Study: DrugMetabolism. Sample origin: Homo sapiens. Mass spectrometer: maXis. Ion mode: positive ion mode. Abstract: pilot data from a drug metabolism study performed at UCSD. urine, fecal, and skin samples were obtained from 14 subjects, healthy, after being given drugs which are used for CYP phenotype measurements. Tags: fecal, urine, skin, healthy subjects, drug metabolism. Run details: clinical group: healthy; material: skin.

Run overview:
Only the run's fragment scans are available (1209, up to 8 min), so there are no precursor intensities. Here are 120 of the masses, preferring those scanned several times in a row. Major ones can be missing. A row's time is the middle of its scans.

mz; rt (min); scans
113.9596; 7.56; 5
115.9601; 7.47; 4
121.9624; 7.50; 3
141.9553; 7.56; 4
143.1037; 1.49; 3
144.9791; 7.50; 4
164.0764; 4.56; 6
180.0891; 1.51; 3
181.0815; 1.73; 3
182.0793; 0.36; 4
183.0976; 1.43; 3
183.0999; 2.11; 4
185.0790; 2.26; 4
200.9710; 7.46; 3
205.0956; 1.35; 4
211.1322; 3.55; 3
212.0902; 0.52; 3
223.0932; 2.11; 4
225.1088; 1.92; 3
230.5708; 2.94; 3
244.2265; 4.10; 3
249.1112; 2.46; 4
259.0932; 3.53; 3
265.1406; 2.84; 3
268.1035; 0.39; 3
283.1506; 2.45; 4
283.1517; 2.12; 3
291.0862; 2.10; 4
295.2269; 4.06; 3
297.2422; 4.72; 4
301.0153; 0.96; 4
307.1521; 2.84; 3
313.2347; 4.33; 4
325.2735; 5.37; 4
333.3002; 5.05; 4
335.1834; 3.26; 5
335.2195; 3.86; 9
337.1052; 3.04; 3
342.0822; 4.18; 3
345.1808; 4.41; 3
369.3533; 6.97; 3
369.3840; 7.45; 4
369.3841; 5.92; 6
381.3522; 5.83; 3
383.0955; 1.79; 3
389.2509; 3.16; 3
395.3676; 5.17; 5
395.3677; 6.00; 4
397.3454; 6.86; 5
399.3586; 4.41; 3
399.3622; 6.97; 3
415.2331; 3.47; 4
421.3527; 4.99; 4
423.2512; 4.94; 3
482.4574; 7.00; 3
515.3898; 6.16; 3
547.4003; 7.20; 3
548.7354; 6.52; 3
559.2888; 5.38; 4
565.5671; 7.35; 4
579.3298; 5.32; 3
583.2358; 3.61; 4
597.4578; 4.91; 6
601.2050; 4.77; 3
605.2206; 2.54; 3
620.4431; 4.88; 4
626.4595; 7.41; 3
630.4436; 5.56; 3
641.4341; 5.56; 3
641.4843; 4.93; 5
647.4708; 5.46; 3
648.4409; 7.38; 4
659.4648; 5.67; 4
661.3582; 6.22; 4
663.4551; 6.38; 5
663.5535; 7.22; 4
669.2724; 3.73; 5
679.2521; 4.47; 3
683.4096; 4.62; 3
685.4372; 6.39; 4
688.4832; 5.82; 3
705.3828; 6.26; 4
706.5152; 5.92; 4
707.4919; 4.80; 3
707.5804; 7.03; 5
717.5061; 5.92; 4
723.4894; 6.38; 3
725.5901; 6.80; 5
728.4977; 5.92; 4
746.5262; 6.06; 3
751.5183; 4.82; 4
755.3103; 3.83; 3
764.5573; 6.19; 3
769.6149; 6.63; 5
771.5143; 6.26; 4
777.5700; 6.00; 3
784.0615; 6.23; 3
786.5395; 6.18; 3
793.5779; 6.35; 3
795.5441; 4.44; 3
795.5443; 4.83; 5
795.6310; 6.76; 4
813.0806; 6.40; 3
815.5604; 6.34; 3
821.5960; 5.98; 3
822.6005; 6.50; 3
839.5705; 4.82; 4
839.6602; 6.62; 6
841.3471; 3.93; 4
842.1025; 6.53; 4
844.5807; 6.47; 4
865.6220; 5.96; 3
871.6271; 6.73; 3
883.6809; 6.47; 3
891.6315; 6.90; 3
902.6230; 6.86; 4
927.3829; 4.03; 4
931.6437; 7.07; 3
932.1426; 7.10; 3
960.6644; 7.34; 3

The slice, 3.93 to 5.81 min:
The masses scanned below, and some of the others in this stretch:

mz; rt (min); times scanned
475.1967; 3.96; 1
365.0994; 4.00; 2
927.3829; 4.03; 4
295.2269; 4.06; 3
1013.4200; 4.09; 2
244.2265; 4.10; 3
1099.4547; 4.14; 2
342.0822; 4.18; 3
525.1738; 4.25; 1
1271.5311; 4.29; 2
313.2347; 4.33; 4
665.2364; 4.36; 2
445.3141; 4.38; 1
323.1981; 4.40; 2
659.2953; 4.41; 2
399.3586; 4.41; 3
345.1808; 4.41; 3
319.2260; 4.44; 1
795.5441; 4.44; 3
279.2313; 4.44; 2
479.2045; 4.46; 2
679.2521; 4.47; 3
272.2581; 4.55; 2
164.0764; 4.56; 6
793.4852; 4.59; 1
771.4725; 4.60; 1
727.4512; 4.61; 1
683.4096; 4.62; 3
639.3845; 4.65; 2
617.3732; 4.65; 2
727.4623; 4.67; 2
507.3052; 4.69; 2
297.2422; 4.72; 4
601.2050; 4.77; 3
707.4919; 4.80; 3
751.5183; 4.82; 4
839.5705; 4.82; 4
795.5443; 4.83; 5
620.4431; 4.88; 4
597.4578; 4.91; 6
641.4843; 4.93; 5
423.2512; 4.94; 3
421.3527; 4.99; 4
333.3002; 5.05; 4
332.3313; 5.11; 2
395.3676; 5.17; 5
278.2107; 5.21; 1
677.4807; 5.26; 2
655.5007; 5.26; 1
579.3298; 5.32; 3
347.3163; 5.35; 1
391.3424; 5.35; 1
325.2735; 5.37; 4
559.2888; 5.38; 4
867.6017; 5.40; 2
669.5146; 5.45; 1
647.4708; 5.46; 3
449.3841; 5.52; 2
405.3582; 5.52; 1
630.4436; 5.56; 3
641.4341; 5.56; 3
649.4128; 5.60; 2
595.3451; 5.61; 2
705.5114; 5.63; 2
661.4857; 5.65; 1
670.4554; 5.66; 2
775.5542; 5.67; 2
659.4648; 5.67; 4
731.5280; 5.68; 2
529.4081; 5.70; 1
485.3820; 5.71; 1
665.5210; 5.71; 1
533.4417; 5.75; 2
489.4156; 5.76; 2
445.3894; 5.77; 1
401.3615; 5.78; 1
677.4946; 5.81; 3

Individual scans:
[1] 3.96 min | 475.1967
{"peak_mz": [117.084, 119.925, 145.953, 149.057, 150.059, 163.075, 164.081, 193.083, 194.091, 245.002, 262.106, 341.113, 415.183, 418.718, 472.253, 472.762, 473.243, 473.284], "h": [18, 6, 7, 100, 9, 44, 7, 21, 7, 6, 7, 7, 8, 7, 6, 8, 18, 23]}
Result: Best ion formula, uncertain: C25H31O9+. A better scan would help confirm this. Some main peaks are unassigned, so the spectrum may be mixed.

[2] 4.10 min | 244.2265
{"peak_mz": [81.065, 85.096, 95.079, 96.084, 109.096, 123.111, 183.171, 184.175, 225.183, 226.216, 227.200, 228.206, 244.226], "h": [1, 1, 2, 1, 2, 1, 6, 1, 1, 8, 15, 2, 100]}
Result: Tentatively N-lauroylethanolamine, CCCCCCCCCCCC(=O)NCCO or a related isomer (C14H29NO2, [M+H]+). Likely class: Organonitrogen compounds.
Peak assignments:
- m/z 244.226 C14H30NO2+ (precursor)
- m/z 227.200 C14H27O2+ (loss of NH3)
- m/z 226.216 C14H28NO+ (loss of H2O)

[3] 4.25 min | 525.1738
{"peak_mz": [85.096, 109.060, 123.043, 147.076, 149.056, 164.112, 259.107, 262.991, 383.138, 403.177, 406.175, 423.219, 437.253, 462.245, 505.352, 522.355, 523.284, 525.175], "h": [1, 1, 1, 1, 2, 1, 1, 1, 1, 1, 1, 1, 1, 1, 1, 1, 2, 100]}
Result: Ion formula C26H30NaO10+; adduct and structure open. Another ion of the same compound would help confirm this.

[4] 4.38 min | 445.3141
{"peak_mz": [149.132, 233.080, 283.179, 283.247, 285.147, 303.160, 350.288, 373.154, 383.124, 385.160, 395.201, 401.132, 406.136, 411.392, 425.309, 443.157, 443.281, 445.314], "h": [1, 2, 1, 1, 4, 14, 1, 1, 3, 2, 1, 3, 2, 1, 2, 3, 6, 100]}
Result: Mass differences fit HF to 425.309. By mass alone: 149.132 C11H17+.

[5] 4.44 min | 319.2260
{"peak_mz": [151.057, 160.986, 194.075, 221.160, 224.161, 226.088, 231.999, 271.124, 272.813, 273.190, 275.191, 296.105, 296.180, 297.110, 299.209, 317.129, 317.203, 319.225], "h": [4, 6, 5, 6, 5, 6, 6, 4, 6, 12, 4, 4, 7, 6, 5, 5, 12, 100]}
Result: Best ion formula, uncertain: C20H31O3+. A better scan would help confirm this.

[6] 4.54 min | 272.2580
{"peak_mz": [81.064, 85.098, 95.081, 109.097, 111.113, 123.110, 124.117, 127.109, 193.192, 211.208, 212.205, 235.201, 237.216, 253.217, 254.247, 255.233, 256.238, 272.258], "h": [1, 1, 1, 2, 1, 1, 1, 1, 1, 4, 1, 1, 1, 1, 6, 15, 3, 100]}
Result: Ion C16H34NO2+, likely [M+H]+ of C16H33NO2; structure open. A better scan would help confirm this.
Candidates for C16H33NO2 [M+H]+, with the chance of each:
- Myristoyl Ethanolamide, CCCCCCCCCCCCCC(=O)NCCO 39%
- not listed 61%
Peak assignments:
- m/z 272.258 C16H34NO2+ (precursor)
- m/z 255.233 C16H31O2+ (loss of NH3)
- m/z 254.247 C16H32NO+ (loss of H2O)
- m/z 127.109 C8H15O+

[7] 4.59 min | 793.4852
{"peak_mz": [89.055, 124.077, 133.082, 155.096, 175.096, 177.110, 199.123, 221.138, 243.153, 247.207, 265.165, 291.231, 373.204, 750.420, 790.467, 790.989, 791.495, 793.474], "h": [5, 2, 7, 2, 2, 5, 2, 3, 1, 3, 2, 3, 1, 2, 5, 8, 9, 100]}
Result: By mass alone: 124.077 C7H10NO+.

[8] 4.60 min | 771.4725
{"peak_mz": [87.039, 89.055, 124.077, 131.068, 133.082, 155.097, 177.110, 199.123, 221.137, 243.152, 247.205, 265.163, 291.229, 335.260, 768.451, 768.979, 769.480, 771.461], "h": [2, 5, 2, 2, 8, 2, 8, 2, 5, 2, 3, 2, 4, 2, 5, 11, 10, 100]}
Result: By mass alone: 124.077 C7H10NO+.

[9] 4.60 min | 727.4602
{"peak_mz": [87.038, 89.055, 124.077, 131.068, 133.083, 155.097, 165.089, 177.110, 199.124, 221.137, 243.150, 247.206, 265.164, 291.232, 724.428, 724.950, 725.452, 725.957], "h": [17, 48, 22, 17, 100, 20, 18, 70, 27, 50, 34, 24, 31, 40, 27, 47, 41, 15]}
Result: Best ion formula, uncertain: C37H68NaO12+. This spectrum alone may not be enough to confirm it.

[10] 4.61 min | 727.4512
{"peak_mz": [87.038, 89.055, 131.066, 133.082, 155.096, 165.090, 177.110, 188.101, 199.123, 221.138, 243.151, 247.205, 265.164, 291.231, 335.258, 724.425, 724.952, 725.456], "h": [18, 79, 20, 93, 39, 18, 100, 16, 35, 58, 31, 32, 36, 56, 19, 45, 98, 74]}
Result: Best ion formula, uncertain: C37H68NaO12+. This spectrum alone may not be enough to confirm it.

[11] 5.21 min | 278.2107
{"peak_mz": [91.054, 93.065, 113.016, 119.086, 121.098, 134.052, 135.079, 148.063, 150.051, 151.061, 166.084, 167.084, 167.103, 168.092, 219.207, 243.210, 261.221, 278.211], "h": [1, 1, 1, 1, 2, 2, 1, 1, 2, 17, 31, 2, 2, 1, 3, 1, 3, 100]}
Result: Tentatively 2-Ethylhexyl 4-(dimethylamino)benzoate, CCCCC(CC)COC(=O)c1ccc(N(C)C)cc1 (C17H27NO2, [M+H]+). A better scan would help confirm this.
Candidates for C17H27NO2 [M+H]+, with the chance of each:
- 2-Ethylhexyl 4-(dimethylamino)benzoate, CCCCC(CC)COC(=O)c1ccc(N(C)C)cc1 53%
- Terbucarb, CNC(=O)Oc1c(C(C)(C)C)cc(C)cc1C(C)(C)C 7%
- not listed 40%
Peak assignments:
- m/z 278.211 C17H28NO2+ (precursor)
- m/z 166.084 C9H12NO2+
- m/z 135.079 C9H11O+

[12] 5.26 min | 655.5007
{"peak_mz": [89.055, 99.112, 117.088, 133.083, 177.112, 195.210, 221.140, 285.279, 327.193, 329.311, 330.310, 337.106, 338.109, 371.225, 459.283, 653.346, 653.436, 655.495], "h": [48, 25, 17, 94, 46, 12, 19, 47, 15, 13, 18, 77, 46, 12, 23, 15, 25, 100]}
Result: Best ion formula, uncertain: C34H71O11+.

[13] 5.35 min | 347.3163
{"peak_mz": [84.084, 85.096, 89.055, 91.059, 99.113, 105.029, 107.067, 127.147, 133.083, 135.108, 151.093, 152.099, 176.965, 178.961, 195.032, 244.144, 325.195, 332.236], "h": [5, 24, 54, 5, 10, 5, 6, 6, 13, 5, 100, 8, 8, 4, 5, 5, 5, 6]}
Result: Best ion formula, uncertain: C20H43O4+. A better scan would help confirm this. Some main peaks are unassigned, so the spectrum may be mixed.

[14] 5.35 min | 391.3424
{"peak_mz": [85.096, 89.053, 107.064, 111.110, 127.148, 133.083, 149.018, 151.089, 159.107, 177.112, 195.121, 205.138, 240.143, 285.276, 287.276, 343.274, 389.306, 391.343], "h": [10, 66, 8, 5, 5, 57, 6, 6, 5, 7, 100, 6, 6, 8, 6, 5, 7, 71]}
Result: Ion C22H47O5+, likely [M+H]+ of C22H46O5; structure open.

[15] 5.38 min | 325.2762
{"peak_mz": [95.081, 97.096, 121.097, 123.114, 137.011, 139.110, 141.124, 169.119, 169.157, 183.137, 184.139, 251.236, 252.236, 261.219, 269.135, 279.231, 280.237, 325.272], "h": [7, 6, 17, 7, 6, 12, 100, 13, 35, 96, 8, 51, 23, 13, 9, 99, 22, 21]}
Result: Ion formula C20H37O3+; adduct and structure open.
Peak assignments:
- m/z 325.272 C20H37O3+ (precursor)
- m/z 279.231 C18H31O2+ (loss of C2H6O)
- m/z 261.219 C18H29O+
- m/z 251.236 C17H31O+ (loss of C3H6O2)
- m/z 183.137 C11H19O2+
- m/z 169.157 C11H21O+
- m/z 139.110 C9H15O+

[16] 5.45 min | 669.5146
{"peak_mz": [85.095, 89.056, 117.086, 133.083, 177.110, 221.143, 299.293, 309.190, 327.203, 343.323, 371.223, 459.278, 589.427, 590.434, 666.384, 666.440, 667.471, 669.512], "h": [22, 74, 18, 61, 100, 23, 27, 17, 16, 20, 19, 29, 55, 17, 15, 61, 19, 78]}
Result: Ion C35H73O11+, likely [M+H]+ of C35H72O11; structure open.

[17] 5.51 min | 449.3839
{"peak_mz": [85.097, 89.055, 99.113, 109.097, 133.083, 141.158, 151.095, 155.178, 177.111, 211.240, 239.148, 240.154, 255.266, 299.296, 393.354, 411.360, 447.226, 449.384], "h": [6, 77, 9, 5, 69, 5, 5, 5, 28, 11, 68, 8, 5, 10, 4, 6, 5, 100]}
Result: Best ion formula, uncertain: C25H53O6+. A better scan would help confirm this.

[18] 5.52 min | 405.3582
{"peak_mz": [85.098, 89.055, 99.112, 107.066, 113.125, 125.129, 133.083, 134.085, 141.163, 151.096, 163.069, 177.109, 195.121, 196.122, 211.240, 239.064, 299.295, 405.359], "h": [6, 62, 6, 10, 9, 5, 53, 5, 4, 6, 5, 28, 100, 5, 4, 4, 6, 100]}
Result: Ion formula C23H49O5+; adduct and structure open. A better scan would help confirm this.

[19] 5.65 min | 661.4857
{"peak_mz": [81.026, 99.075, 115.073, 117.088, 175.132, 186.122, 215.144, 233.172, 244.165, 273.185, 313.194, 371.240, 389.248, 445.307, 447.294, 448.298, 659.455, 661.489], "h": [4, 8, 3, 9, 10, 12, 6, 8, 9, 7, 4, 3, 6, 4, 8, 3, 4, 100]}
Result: Ion C34H70NaO10+, likely [M+Na]+ of C34H70O10; structure open. Likely class: Organooxygen compounds. Another ion of the same compound would help confirm this.
Peak assignments:
- m/z 661.489 C34H70NaO10+ (precursor)
- m/z 447.294 C21H44NaO8+
- m/z 445.307 C22H46NaO7+
- m/z 389.248 C18H38NaO7+
- m/z 371.240 C18H36NaO6+
- m/z 273.185 C18H25O2+
- m/z 233.172 C12H25O4+
- m/z 215.144 C15H19O+
- m/z 175.132 C9H19O3+

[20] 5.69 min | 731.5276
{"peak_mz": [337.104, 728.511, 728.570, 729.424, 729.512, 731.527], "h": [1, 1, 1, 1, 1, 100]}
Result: Best ion formula, uncertain: C38H76NaO11+. Another ion of the same compound would help confirm this.

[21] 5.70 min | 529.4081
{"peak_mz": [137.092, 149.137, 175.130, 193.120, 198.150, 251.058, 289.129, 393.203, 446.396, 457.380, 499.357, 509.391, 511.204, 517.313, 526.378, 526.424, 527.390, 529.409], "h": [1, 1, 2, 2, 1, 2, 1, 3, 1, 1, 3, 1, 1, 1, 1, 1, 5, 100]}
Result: Ion formula C28H58NaO7+; adduct and structure open. Another ion of the same compound would help confirm this.

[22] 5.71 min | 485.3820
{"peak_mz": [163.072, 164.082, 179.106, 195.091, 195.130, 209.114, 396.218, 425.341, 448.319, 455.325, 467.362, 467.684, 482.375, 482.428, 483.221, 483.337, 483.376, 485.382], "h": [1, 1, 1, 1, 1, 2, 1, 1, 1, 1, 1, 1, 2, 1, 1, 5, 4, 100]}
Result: Ion formula C26H54NaO6+; adduct and structure open. Another ion of the same compound would help confirm this.

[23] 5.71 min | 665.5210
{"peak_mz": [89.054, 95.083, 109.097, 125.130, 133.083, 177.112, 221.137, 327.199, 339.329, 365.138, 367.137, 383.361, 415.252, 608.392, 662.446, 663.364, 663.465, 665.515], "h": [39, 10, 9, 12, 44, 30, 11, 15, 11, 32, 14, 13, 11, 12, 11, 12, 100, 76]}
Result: Best ion formula, uncertain: C36H73O10+. A better scan would help confirm this.

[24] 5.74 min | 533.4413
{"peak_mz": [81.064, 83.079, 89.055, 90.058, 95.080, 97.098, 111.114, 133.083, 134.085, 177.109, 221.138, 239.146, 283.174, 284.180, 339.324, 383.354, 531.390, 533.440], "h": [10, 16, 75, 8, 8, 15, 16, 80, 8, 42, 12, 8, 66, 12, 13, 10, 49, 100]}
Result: Ion C30H61O7+, likely [M+H]+ of C30H60O7; structure open. Some main peaks are unassigned, so the spectrum may be mixed.

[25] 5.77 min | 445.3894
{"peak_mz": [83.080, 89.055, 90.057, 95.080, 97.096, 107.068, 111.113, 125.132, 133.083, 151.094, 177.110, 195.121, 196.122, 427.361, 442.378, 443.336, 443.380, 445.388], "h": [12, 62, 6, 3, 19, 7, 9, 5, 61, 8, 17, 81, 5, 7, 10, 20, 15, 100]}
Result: Tentatively 2-[2-[2-(2-octadec-9-enoxyethoxy)ethoxy]ethoxy]ethanol, CCCCCCCCC=CCCCCCCCCOCCOCCOCCOCCO or a related isomer (C26H52O5, [M+H]+).

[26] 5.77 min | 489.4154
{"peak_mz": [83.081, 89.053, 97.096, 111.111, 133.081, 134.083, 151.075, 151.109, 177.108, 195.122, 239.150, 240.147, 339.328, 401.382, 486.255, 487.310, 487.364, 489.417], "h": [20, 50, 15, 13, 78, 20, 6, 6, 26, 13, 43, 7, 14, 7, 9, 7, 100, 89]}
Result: Best ion formula, uncertain: C28H57O6+. Some main peaks are unassigned, so the spectrum may be mixed.

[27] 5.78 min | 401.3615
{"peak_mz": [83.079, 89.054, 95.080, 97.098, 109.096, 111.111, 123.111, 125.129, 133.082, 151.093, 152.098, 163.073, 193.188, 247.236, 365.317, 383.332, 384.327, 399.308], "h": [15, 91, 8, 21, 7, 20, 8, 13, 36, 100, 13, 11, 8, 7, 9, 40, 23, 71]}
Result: Best ion formula, uncertain: C24H49O4+.

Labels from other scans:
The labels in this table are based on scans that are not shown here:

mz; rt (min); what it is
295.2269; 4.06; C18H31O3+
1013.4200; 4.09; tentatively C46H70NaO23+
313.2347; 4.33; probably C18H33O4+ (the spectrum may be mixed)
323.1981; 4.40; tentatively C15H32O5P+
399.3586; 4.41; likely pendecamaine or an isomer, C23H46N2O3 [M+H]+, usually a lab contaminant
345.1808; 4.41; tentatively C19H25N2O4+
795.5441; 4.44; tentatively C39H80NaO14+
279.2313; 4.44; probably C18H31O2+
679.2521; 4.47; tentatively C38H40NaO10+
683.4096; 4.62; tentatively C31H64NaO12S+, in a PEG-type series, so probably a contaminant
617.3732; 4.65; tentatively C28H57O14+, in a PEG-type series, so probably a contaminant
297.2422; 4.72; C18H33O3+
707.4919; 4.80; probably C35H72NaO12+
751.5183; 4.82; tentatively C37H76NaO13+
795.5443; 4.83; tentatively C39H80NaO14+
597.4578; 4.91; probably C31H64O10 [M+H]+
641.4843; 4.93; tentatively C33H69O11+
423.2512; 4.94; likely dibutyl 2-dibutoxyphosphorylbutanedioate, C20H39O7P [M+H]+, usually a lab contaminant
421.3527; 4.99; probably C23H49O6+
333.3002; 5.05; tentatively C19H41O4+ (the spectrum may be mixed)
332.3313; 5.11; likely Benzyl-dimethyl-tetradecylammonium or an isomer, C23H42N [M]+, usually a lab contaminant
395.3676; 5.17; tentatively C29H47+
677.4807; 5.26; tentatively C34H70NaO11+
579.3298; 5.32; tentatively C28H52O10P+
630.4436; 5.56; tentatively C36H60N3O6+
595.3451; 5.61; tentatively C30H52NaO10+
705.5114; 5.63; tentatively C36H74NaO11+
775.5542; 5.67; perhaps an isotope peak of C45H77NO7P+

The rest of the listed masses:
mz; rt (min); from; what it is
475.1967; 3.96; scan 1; tentatively C25H31O9+ (the spectrum may be mixed)
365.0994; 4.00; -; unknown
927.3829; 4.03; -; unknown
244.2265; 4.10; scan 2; tentatively N-lauroylethanolamine or an isomer, C14H29NO2 [M+H]+
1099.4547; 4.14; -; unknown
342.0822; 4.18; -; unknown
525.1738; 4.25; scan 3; probably C26H30NaO10+
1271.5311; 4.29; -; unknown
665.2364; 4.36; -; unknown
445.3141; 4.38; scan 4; unknown
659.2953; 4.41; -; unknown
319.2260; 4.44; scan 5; tentatively C20H31O3+
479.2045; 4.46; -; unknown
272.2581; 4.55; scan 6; probably C16H33NO2 [M+H]+
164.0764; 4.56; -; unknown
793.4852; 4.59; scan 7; unknown
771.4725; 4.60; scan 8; unknown
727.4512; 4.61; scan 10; tentatively C37H68NaO12+
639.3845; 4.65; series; likely a PEG-type polymer or detergent, in a series 44.026 Da apart in neutral mass
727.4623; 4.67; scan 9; tentatively C37H68NaO12+
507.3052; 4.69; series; likely a PEG-type polymer or detergent, in a series 44.026 Da apart in neutral mass
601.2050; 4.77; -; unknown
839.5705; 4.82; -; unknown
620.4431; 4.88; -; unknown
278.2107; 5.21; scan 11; tentatively 2-Ethylhexyl 4-(dimethylamino)benzoate, C17H27NO2 [M+H]+
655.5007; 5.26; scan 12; tentatively C34H71O11+
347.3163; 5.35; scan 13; tentatively C20H43O4+ (the spectrum may be mixed)
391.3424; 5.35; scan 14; probably C22H46O5 [M+H]+
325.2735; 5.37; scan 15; C20H37O3+
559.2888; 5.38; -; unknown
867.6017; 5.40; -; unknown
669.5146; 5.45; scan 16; probably C35H72O11 [M+H]+
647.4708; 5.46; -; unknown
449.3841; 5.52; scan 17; tentatively C25H53O6+
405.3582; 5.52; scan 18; probably C23H49O5+
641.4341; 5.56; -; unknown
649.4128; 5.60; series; likely a PEG-type polymer or detergent, in a series 44.026 Da apart in neutral mass
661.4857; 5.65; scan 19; probably C34H70O10 [M+Na]+
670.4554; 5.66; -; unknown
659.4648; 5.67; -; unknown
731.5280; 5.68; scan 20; tentatively C38H76NaO11+
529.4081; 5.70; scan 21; probably C28H58NaO7+
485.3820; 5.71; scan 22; probably C26H54NaO6+
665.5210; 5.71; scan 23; tentatively C36H73O10+
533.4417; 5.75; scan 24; probably C30H60O7 [M+H]+ (the spectrum may be mixed), in a PEG-type series, so probably a contaminant
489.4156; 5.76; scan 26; tentatively C28H57O6+ (the spectrum may be mixed), in a PEG-type series, so probably a contaminant
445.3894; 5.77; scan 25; tentatively 2-[2-[2-(2-octadec-9-enoxyethoxy)ethoxy]ethoxy]ethanol or an isomer, C26H52O5 [M+H]+, usually a lab contaminant
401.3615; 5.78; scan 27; tentatively C24H49O4+, in a PEG-type series, so probably a contaminant
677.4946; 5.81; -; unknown